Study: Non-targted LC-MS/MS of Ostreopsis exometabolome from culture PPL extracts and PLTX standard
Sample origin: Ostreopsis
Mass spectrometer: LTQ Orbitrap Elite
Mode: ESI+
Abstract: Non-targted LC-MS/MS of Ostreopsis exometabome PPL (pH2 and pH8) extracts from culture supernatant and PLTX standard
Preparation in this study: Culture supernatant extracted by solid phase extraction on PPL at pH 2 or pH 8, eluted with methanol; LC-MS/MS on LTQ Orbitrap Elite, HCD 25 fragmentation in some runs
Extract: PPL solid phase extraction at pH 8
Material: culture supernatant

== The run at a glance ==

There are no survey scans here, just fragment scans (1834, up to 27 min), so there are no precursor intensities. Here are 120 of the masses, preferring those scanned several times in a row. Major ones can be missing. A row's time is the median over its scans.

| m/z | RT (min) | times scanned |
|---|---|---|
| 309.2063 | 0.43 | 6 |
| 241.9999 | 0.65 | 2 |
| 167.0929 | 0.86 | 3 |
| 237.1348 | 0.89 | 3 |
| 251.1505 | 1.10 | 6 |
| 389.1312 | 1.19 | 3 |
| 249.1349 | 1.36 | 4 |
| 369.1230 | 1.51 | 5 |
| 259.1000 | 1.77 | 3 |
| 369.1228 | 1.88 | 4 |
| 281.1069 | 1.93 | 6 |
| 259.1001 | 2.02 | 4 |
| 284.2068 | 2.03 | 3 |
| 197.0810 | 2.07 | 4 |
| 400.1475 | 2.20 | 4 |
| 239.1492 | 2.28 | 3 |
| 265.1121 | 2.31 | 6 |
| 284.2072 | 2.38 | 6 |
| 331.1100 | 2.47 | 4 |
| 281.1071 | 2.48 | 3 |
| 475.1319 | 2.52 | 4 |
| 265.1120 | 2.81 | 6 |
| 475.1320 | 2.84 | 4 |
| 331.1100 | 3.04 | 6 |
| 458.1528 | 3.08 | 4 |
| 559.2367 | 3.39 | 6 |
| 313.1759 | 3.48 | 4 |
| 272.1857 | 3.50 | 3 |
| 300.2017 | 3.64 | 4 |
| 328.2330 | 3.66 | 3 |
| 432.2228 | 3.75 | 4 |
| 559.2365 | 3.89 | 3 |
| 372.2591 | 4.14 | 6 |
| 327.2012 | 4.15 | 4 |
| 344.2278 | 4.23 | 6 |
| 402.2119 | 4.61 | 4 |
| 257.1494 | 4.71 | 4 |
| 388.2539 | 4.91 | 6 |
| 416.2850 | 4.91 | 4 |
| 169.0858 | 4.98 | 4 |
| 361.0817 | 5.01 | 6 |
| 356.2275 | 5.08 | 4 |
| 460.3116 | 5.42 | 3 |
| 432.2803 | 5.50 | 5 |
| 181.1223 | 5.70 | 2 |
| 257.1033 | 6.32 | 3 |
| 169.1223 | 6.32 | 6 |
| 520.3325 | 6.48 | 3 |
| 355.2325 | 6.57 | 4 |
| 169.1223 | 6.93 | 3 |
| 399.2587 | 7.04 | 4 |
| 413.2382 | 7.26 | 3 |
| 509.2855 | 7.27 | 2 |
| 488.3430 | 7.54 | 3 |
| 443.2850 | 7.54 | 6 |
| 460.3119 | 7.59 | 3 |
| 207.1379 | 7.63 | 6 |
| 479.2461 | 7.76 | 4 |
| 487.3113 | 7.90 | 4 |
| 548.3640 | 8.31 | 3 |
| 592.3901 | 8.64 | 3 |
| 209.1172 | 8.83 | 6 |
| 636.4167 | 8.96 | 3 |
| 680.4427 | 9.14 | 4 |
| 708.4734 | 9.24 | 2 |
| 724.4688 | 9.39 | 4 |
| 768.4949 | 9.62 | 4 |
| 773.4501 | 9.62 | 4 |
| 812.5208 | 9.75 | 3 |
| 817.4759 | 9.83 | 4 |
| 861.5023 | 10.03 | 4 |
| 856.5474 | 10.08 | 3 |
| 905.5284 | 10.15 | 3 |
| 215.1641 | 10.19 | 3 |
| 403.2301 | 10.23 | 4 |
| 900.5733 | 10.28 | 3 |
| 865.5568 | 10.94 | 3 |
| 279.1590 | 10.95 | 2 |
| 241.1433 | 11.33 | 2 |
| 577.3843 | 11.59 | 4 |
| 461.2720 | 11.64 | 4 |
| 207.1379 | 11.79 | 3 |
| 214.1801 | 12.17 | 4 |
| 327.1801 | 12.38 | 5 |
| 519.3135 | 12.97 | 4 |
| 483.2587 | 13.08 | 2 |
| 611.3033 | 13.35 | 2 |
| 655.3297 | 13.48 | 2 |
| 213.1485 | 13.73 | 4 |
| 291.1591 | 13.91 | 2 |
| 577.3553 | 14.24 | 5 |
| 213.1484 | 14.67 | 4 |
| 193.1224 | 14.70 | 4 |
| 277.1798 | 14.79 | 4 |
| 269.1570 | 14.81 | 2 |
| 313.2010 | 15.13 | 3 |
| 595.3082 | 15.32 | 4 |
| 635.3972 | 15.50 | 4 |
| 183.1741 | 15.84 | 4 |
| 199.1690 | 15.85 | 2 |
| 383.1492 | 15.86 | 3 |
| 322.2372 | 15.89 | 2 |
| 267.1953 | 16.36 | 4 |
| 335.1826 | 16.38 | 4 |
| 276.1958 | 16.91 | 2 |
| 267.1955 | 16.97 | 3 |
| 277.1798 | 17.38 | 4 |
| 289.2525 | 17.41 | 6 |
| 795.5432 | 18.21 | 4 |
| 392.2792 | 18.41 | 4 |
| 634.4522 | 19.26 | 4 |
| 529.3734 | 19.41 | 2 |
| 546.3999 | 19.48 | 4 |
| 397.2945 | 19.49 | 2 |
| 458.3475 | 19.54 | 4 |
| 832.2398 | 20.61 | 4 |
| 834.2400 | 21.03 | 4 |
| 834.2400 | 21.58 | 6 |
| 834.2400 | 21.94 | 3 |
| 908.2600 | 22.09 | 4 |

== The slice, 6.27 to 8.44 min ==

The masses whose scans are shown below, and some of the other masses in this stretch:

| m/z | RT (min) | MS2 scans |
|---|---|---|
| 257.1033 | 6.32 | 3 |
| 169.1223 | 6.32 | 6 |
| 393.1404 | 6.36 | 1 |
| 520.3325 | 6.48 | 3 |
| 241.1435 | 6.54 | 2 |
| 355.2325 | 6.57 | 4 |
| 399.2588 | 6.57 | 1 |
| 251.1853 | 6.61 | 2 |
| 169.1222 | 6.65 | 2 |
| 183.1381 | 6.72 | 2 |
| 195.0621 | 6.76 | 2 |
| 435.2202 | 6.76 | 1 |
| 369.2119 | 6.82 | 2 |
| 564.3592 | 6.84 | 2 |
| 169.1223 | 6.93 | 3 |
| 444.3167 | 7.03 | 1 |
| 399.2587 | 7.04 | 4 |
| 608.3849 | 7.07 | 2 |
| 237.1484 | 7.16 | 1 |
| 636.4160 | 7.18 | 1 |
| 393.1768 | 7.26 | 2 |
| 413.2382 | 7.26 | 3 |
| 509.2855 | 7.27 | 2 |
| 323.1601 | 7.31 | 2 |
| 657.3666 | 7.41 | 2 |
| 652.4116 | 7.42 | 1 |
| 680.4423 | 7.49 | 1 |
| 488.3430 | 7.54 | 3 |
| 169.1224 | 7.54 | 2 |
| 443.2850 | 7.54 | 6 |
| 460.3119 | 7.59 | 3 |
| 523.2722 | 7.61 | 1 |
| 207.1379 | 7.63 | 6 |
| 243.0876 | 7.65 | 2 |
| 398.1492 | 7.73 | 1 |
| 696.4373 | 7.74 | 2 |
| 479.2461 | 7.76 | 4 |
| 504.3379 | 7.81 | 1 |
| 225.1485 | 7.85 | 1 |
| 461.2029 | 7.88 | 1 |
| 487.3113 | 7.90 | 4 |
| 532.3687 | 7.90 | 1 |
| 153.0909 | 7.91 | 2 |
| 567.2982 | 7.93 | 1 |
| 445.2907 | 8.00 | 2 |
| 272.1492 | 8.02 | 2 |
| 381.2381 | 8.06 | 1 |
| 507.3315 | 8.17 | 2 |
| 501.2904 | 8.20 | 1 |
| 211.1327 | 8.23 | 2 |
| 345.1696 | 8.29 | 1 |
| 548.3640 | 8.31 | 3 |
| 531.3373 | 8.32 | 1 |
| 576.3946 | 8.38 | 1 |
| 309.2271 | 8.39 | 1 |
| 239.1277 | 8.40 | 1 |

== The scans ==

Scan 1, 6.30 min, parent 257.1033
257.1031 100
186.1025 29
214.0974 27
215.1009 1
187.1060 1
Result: [M+H]+ of C13H12N4O2, probably Lumiflavin, Cc1cc2nc3c(O)nc(=O)nc-3n(C)c2cc1C. Likely class: Pteridines and derivatives.
Structure candidates for C13H12N4O2 [M+H]+, most likely first:
Lumiflavin, Cc1cc2nc3c(O)nc(=O)nc-3n(C)c2cc1C 79%
other 21%
Annotated peaks:
257.1031 precursor
214.0974 C12H12N3O+ loss of HNCO
186.1025 C11H12N3+ loss of C2HNO2

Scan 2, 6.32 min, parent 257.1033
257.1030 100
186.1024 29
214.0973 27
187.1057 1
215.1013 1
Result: [M+H]+ of C13H12N4O2, probably Lumiflavin, Cc1cc2nc3c(O)nc(=O)nc-3n(C)c2cc1C. Likely class: Pteridines and derivatives.
Structure candidates for C13H12N4O2 [M+H]+, most likely first:
Lumiflavin, Cc1cc2nc3c(O)nc(=O)nc-3n(C)c2cc1C 79%
other 21%
Annotated peaks:
257.1030 precursor
214.0973 C12H12N3O+ loss of HNCO
186.1024 C11H12N3+ loss of C2HNO2

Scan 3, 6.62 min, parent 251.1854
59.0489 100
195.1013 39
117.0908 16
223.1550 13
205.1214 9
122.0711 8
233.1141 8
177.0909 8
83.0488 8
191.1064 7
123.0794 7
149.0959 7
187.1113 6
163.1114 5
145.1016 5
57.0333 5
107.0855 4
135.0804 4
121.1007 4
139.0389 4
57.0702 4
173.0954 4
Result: Likely formula C12H26O5 ([M+H]+, ion C12H27O5+). Likely class: Organooxygen compounds.
Structure candidates for C12H26O5 [M+H]+, most likely first:
Tetrapropylene glycol, CC(O)COC(C)COC(C)COC(C)CO 38%
3-[3-[3-(3-hydroxypropoxy)propoxy]propoxy]propan-1-ol, OCCCOCCCOCCCOCCCO 8%
CC(O)COC(C)COCC(C)OCC(C)O 4%
other 50%
Annotated peaks:
163.1114 C11H15O+
149.0959 C10H13O+
135.0804 C9H11O+
123.0794 C8H11O+
121.1007 C9H13+
117.0908 C6H13O2+
107.0855 C8H11+
83.0488 C5H7O+
59.0489 C3H7O+
57.0333 C3H5O+

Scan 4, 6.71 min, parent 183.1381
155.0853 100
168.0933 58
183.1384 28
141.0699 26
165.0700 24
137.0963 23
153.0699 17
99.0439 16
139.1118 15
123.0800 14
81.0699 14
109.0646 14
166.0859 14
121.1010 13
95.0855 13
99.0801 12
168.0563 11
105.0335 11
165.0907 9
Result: Likely formula C11H18O2 ([M+H]+, ion C11H19O2+).

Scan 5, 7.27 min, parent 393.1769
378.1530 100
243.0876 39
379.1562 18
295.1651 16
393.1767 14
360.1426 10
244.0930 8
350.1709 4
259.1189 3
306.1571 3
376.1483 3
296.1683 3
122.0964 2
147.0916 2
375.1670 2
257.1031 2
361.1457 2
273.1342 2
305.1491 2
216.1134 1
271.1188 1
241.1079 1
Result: [M+H]+ of C18H24N4O6, probably Cc1cc2c(cc1C)N(CC(O)C(O)C(O)CO)c1[nH]c(=O)[nH]c(=O)c1N2C.
Structure candidates for C18H24N4O6 [M+H]+, most likely first:
Cc1cc2c(cc1C)N(CC(O)C(O)C(O)CO)c1[nH]c(=O)[nH]c(=O)c1N2C 71%
other 29%
Annotated peaks:
393.1767 precursor
378.1530 C17H22N4O6+•
360.1426 C17H20N4O5+•
295.1651 C15H23N2O4+ loss of C3H2N2O2
243.0876 C12H11N4O2+

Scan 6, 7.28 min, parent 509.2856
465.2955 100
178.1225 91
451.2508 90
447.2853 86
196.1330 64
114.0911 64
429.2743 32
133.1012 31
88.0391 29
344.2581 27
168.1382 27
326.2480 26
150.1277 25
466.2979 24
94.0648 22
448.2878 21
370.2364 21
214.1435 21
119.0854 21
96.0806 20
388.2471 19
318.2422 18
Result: Losses from the precursor: CO2 to 465.2955. Small ions: 168.1382 C10H18NO+, 150.1277 C10H16N+, 133.1012 C10H13+, 119.0854 C9H11+, 114.0911 C6H12NO+, 96.0806 C6H10N+, 94.0648 C6H8N+, 88.0391 C3H6NO2+. Formula: undetermined. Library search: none.

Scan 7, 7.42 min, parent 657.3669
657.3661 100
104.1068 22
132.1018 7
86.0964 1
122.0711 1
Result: Ion formula probably C28H58NaO15+. This ion alone may not settle the call.

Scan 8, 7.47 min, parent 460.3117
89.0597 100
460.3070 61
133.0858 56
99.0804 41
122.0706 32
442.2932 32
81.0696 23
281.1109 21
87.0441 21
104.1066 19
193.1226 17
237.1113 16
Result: Ion formula probably C20H46NO10+. This ion alone may not settle the call.
Annotated peaks:
460.3070 precursor
237.1113 C13H17O4+
193.1226 C12H17O2+
133.0858 C6H13O3+
99.0804 C6H11O+
89.0597 C4H9O2+
87.0441 C4H7O2+
81.0696 C6H9+

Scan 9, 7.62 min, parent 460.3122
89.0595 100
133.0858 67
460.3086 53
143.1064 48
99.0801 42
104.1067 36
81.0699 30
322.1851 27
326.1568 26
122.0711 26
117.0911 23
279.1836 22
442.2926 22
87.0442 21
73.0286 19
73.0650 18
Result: Ion formula probably C20H46NO10+. A better scan would help confirm this.
Annotated peaks:
460.3086 precursor
143.1064 C8H15O2+
133.0858 C6H13O3+
117.0911 C6H13O2+
99.0801 C6H11O+
89.0595 C4H9O2+
87.0442 C4H7O2+
81.0699 C6H9+
73.0650 C4H9O+
73.0286 C3H5O2+

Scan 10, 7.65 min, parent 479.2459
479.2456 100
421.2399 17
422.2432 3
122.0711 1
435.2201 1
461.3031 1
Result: Likely formula C20H40O11 ([M+Na]+, ion C20H40NaO11+). This ion alone may not settle the call.
Annotated peaks:
479.2456 precursor
421.2399 C18H38NaO9+ loss of C2H2O2

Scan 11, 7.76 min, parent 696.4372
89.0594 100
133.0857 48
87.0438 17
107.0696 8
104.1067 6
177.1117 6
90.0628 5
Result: [M+NH4]+ of C30H62O16, probably HO-PEG15-OH, OCCOCCOCCOCCOCCOCCOCCOCCOCCOCCOCCOCCOCCOCCOCCO. Likely class: Organooxygen compounds.
Structure candidates for C30H62O16 [M+NH4]+, most likely first:
HO-PEG15-OH, OCCOCCOCCOCCOCCOCCOCCOCCOCCOCCOCCOCCOCCOCCOCCO 89%
other 11%
Annotated peaks:
177.1117 C8H17O4+ (*CCOCCOCCOCCO)
133.0857 C6H13O3+ (*CCOCCOCCO)
107.0696 C4H11O3+ (*OCCOCCO)
89.0594 C4H9O2+ (*CCOCCO)
87.0438 C4H7O2+

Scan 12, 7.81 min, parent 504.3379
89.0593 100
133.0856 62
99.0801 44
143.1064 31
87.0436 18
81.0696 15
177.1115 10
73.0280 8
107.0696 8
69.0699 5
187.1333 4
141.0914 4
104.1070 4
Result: Likely formula C22H46O11 ([M+NH4]+, ion C22H50NO11+). Likely class: Organooxygen compounds.
Annotated peaks:
187.1333 C10H19O3+
177.1115 C8H17O4+
143.1064 C8H15O2+
133.0856 C6H13O3+
107.0696 C4H11O3+
99.0801 C6H11O+
89.0593 C4H9O2+
87.0436 C4H7O2+
81.0696 C6H9+
73.0280 C3H5O2+
69.0699 C5H9+

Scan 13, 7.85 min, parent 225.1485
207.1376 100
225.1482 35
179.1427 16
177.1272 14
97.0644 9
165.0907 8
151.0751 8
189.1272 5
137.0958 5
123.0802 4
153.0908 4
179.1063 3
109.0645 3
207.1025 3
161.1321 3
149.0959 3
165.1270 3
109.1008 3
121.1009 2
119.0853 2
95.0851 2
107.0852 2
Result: Likely formula C13H20O3 ([M+H]+, ion C13H21O3+).
Annotated peaks:
225.1482 precursor
207.1376 C13H19O2+ loss of H2O
189.1272 C13H17O+ loss of 2 H2O
179.1427 C12H19O+ loss of CH2O2
177.1272 C12H17O+ loss of CH4O2
165.0907 C10H13O2+ loss of C3H8O
151.0751 C9H11O2+ loss of C4H10O
137.0958 C9H13O+ loss of C4H8O2
123.0802 C8H11O+
97.0644 C6H9O+

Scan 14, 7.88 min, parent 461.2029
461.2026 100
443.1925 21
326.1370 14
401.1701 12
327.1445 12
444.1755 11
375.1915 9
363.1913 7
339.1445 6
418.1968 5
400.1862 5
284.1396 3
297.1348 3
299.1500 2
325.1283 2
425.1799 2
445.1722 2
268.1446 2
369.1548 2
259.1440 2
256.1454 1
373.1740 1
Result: Likely formula C22H28N4O7 ([M+H]+, ion C22H29N4O7+).
Annotated peaks:
461.2026 precursor
445.1722 C21H25N4O7+ loss of CH4
444.1755 C22H26N3O7+ loss of NH3
443.1925 C22H27N4O6+ loss of H2O
418.1968 C21H28N3O6+ loss of HNCO
401.1701 C21H25N2O6+ loss of CH4N2O
400.1862 C21H26N3O5+ loss of CH3NO2
375.1915 C20H27N2O5+ loss of C2H2N2O2
373.1740 C20H25N2O5+ loss of C2H4N2O2
369.1548 C19H21N4O4+ loss of C3H8O3
363.1913 C19H27N2O5+ loss of C3H2N2O2
326.1370 C17H18N4O3+•
299.1500 C16H19N4O2+
297.1348 C16H17N4O2+
284.1396 C16H18N3O2+
268.1446 C16H18N3O+
259.1440 C15H19N2O2+

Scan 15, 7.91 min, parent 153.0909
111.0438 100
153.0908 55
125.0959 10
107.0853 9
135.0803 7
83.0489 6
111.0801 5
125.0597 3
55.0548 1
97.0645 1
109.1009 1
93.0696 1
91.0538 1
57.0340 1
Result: Level 3: related to the [M+H]+ ion of 2-Methyl-5-(prop-1-en-2-yl)cyclohex-3-enone, C=C(C)C1C=CC(C)C(=O)C1, with +O -CH2 (+1.9793 Da). That gives C9H12O2 ([M+H]+).
Annotated peaks:
153.0908 precursor
135.0803 C9H11O+ loss of H2O
125.0959 C8H13O+ loss of CO
125.0597 C7H9O2+ loss of C2H4
111.0801 C7H11O+ loss of C2H2O
111.0438 C6H7O2+ loss of C3H6
109.1009 C8H13+ loss of CO2
107.0853 C8H11+ loss of CH2O2
97.0645 C6H9O+ loss of C3H4O
93.0696 C7H9+ loss of C2H4O2
91.0538 C7H7+ loss of C2H6O2
83.0489 C5H7O+ loss of C4H6O

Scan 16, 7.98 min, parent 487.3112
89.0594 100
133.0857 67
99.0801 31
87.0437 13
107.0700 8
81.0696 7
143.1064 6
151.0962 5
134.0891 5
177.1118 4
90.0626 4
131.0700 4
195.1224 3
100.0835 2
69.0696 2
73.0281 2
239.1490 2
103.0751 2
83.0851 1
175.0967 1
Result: The ion is C22H47O11+. Likely class: Organooxygen compounds.
Annotated peaks:
177.1118 C8H17O4+
151.0962 C6H15O4+
143.1064 C8H15O2+
133.0857 C6H13O3+
107.0700 C4H11O3+
99.0801 C6H11O+
89.0594 C4H9O2+
87.0437 C4H7O2+
81.0696 C6H9+

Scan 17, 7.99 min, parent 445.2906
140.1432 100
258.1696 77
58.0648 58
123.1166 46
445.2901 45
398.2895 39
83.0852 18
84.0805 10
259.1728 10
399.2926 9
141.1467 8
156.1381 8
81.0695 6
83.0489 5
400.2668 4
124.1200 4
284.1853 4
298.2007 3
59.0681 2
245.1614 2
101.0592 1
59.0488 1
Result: Formula candidates: C22H41N2O7+, score 0.54. If C22H41N2O7+: fragment formulas: 258.1696 C13H24NO4+, 156.1381 C9H18NO+, 140.1432 C9H18N+, 123.1166 C9H15+, 84.0805 C5H10N+, 83.0852 C6H11+, 83.0489 C5H7O+, 81.0695 C6H9+, 58.0648 C3H8N+. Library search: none.

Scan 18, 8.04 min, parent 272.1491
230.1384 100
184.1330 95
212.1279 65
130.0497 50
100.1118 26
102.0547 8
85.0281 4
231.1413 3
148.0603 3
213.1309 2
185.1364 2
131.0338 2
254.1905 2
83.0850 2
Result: The ion is C13H22NO5+.
Annotated peaks:
230.1384 C11H20NO4+ loss of C2H2O
212.1279 C11H18NO3+ loss of C2H4O2
184.1330 C10H18NO2+ loss of C3H4O3
130.0497 C5H8NO3+
102.0547 C4H8NO2+
100.1118 C6H14N+
85.0281 C4H5O2+

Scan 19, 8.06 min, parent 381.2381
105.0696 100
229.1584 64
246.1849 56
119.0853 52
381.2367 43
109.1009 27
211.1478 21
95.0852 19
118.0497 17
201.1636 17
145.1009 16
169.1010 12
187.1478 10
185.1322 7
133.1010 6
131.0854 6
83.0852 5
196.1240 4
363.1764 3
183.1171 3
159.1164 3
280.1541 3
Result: Formula only (level 4): C20H32N2O5, [M+H]+.
Annotated peaks:
381.2367 precursor
246.1849 C16H24NO+
229.1584 C16H21O+
201.1636 C15H21+
187.1478 C14H19+
185.1322 C14H17+
169.1010 C13H13+
145.1009 C11H13+
133.1010 C10H13+
131.0854 C10H11+
119.0853 C9H11+
118.0497 C4H8NO3+
109.1009 C8H13+
105.0696 C8H9+
95.0852 C7H11+
83.0852 C6H11+

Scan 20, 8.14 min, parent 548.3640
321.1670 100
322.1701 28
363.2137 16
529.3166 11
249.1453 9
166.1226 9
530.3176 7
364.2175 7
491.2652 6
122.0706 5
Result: The ion is C24H54NO12+. A better scan would help confirm this.

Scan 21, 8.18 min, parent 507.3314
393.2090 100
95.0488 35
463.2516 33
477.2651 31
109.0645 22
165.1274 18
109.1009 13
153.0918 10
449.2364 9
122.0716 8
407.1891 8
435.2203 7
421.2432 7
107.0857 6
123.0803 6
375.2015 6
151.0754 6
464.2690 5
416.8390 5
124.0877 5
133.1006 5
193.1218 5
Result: Small ions: 165.1274 C11H17O+, 151.0754 C9H11O2+, 123.0803 C8H11O+, 122.0716 C6H8N3+, 109.1009 C8H13+, 109.0645 C7H9O+, 107.0857 C8H11+, 95.0488 C6H7O+. Formula: undetermined. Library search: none.

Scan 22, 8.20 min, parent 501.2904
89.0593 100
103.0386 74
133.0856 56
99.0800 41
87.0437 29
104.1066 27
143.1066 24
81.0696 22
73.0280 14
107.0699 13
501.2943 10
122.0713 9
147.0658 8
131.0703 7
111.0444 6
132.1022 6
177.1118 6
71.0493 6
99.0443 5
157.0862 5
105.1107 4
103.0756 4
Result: The ion is C22H45O12+. Likely class: Carboxylic acids and derivatives.
Annotated peaks:
501.2943 precursor
177.1118 C8H17O4+
157.0862 C8H13O3+
147.0658 C6H11O4+
143.1066 C8H15O2+
133.0856 C6H13O3+
131.0703 C6H11O3+
111.0444 C6H7O2+
107.0699 C4H11O3+
103.0756 C5H11O2+
103.0386 C4H7O3+
99.0800 C6H11O+
99.0443 C5H7O2+
89.0593 C4H9O2+
87.0437 C4H7O2+
81.0696 C6H9+
73.0280 C3H5O2+
71.0493 C4H7O+

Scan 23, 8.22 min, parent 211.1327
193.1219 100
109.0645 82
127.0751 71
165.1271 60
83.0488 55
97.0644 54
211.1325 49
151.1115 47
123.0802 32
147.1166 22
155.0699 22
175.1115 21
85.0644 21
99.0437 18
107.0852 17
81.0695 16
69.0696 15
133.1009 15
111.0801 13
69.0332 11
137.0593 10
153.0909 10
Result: Likely formula C12H18O3 ([M+H]+, ion C12H19O3+).
Annotated peaks:
211.1325 precursor
193.1219 C12H17O2+ loss of H2O
175.1115 C12H15O+ loss of 2 H2O
165.1271 C11H17O+ loss of CH2O2
155.0699 C8H11O3+ loss of C4H8
153.0909 C9H13O2+ loss of C3H6O
151.1115 C10H15O+ loss of C2H4O2
147.1166 C11H15+ loss of CH2O2 + H2O
137.0593 C8H9O2+ loss of C4H10O
133.1009 C10H13+ loss of C2H6O3
127.0751 C7H11O2+ loss of C5H8O
123.0802 C8H11O+ loss of C4H8O2
111.0801 C7H11O+
109.0645 C7H9O+
107.0852 C8H11+
99.0437 C5H7O2+
97.0644 C6H9O+
85.0644 C5H9O+
83.0488 C5H7O+
81.0695 C6H9+
69.0696 C5H9+
69.0332 C4H5O+

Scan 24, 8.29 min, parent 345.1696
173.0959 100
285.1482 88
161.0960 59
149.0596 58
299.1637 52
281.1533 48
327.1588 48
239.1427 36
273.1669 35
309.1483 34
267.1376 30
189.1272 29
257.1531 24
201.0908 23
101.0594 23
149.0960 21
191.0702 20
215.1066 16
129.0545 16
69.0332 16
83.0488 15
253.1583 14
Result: The ion is C20H25O5+.
Annotated peaks:
327.1588 C20H23O4+ loss of H2O
309.1483 C20H21O3+ loss of 2 H2O
299.1637 C19H23O3+ loss of CH2O2
285.1482 C18H21O3+ loss of C2H4O2
281.1533 C19H21O2+ loss of CH2O2 + H2O
267.1376 C18H19O2+ loss of C2H6O3
257.1531 C17H21O2+ loss of C3H4O3
253.1583 C18H21O+ loss of C2H4O4
239.1427 C17H19O+
215.1066 C14H15O2+
201.0908 C13H13O2+
191.0702 C11H11O3+
189.1272 C13H17O+
173.0959 C12H13O+
161.0960 C11H13O+
149.0960 C10H13O+
149.0596 C9H9O2+
129.0545 C6H9O3+
101.0594 C5H9O2+
83.0488 C5H7O+
69.0332 C4H5O+

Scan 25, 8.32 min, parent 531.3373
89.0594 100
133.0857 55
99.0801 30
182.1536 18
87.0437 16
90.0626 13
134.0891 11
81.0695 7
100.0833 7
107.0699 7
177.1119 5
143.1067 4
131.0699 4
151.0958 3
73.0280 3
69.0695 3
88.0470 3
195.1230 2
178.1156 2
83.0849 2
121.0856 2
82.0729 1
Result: The ion is C24H51O12+. Likely class: Organooxygen compounds.
Annotated peaks:
177.1119 C8H17O4+
143.1067 C8H15O2+
133.0857 C6H13O3+
107.0699 C4H11O3+
99.0801 C6H11O+
89.0594 C4H9O2+
87.0437 C4H7O2+
81.0695 C6H9+

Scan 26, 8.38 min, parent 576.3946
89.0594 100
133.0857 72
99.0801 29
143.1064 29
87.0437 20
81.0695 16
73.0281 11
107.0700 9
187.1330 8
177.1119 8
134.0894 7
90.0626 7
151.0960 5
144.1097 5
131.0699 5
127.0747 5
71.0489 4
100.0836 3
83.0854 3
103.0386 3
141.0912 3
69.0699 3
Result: Ion formula probably C26H58NO12+.
Structure candidates for C26H54O12 [M+NH4]+, most likely first:
CCCCOCCOCCOCCOCCOCCOCCOCCOCCOCCOCCOCCO 22%
other 78%
Annotated peaks:
187.1330 C10H19O3+
177.1119 C8H17O4+
151.0960 C6H15O4+
143.1064 C8H15O2+
133.0857 C6H13O3+
131.0699 C6H11O3+
127.0747 C7H11O2+
107.0700 C4H11O3+
99.0801 C6H11O+
89.0594 C4H9O2+
87.0437 C4H7O2+
81.0695 C6H9+
73.0281 C3H5O2+

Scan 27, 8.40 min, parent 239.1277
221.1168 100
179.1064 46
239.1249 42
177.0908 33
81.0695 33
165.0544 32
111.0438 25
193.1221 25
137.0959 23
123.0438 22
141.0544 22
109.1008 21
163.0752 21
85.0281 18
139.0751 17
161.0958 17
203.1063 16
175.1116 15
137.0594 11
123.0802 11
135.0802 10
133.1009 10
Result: Likely formula C13H18O4 ([M+H]+, ion C13H19O4+).
Annotated peaks:
239.1249 precursor
221.1168 C13H17O3+ loss of H2O
203.1063 C13H15O2+ loss of 2 H2O
193.1221 C12H17O2+ loss of CH2O2
179.1064 C11H15O2+ loss of C2H4O2
177.0908 C11H13O2+ loss of C2H6O2
175.1116 C12H15O+ loss of CH2O2 + H2O
165.0544 C9H9O3+ loss of C4H10O
163.0752 C10H11O2+ loss of C3H8O2
161.0958 C11H13O+ loss of C2H6O3
141.0544 C7H9O3+ loss of C6H10O
139.0751 C8H11O2+
137.0959 C9H13O+
137.0594 C8H9O2+
135.0802 C9H11O+
133.1009 C10H13+
123.0802 C8H11O+
123.0438 C7H7O2+
111.0438 C6H7O2+
109.1008 C8H13+
85.0281 C4H5O2+
81.0695 C6H9+

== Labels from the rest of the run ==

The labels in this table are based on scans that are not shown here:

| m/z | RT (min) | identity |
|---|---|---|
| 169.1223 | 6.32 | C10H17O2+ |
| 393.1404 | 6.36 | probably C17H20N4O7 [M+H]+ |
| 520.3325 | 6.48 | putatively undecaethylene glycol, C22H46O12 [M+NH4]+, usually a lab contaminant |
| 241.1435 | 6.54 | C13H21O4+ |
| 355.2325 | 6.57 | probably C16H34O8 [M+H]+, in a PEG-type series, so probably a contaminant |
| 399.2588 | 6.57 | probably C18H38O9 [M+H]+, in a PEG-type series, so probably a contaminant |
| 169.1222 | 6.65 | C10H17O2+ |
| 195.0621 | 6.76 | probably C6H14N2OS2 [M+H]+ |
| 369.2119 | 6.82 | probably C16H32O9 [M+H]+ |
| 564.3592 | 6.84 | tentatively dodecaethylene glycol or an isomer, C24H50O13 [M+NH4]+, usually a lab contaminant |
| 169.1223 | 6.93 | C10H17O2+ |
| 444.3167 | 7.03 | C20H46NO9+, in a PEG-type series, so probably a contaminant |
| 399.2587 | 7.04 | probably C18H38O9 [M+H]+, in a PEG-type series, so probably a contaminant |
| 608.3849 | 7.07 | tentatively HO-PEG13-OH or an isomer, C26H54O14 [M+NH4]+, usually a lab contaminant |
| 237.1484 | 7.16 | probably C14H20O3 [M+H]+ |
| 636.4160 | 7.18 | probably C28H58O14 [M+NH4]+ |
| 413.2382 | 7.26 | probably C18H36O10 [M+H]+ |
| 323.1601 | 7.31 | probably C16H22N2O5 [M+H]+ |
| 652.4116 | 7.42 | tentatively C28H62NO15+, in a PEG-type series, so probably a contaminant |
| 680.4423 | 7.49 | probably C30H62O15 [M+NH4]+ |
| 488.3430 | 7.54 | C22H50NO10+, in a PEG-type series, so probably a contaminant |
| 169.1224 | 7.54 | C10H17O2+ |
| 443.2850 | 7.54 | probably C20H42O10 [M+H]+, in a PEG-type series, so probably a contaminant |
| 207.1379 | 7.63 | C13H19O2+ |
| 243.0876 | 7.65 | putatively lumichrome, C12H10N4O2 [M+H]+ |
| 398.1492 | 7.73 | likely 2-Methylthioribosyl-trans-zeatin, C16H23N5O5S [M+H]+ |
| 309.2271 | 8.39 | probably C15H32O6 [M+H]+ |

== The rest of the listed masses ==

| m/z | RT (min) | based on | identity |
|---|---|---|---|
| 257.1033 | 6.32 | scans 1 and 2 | likely Lumiflavin, C13H12N4O2 [M+H]+ |
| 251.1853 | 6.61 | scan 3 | probably C12H26O5 [M+H]+ |
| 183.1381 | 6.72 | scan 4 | probably C11H18O2 [M+H]+ |
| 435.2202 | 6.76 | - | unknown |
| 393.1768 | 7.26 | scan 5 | likely Cc1cc2c(cc1C)N(CC(O)C(O)C(O)CO)c1[nH]c(=O)[nH]c(=O)c1N2C, C18H24N4O6 [M+H]+ |
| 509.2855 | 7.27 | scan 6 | unknown |
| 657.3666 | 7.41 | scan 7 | tentatively C28H58NaO15+ |
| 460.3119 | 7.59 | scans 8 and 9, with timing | probably [M+NH4]+ of the molecule that gives 443.2850 (C20H42O10), in a PEG-type series, so probably a contaminant |
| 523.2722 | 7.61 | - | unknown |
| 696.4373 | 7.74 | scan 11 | likely HO-PEG15-OH, C30H62O16 [M+NH4]+, usually a lab contaminant |
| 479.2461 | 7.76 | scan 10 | probably C20H40O11 [M+Na]+ |
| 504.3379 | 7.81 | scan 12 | probably C22H46O11 [M+NH4]+, in a PEG-type series, so probably a contaminant |
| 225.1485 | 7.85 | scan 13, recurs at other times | probably C13H20O3 [M+H]+ (perhaps background, or a peak's tail) |
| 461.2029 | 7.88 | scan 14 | probably C22H28N4O7 [M+H]+ |
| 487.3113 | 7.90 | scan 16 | C22H47O11+, in a PEG-type series, so probably a contaminant |
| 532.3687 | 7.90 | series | probably an ethoxylated polymer, in a series 44.026 Da apart in neutral mass |
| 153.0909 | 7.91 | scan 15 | probably C9H12O2 [M+H]+ |
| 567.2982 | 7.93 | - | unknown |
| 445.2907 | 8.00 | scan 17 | unknown |
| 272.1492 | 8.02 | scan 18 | C13H22NO5+ |
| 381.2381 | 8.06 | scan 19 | probably C20H32N2O5 [M+H]+ |
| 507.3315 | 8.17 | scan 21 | unknown |
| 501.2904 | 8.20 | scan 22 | C22H45O12+ |
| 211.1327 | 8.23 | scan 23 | probably C12H18O3 [M+H]+ |
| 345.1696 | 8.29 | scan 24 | C20H25O5+ |
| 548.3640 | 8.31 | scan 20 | probably C24H54NO12+, in a PEG-type series, so probably a contaminant |
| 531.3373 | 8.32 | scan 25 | C24H51O12+, in a PEG-type series, so probably a contaminant |
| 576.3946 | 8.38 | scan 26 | tentatively C26H58NO12+, in a PEG-type series, so probably a contaminant |
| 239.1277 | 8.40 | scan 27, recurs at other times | probably C13H18O4 [M+H]+ (perhaps background, or a peak's tail) |

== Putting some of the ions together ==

- At 7.54 min, 2 masses probably come from one molecule, C20H42O10, in a PEG-type series, so probably a contaminant: 443.2850 [M+H]+ and 460.3119 [M+NH4]+.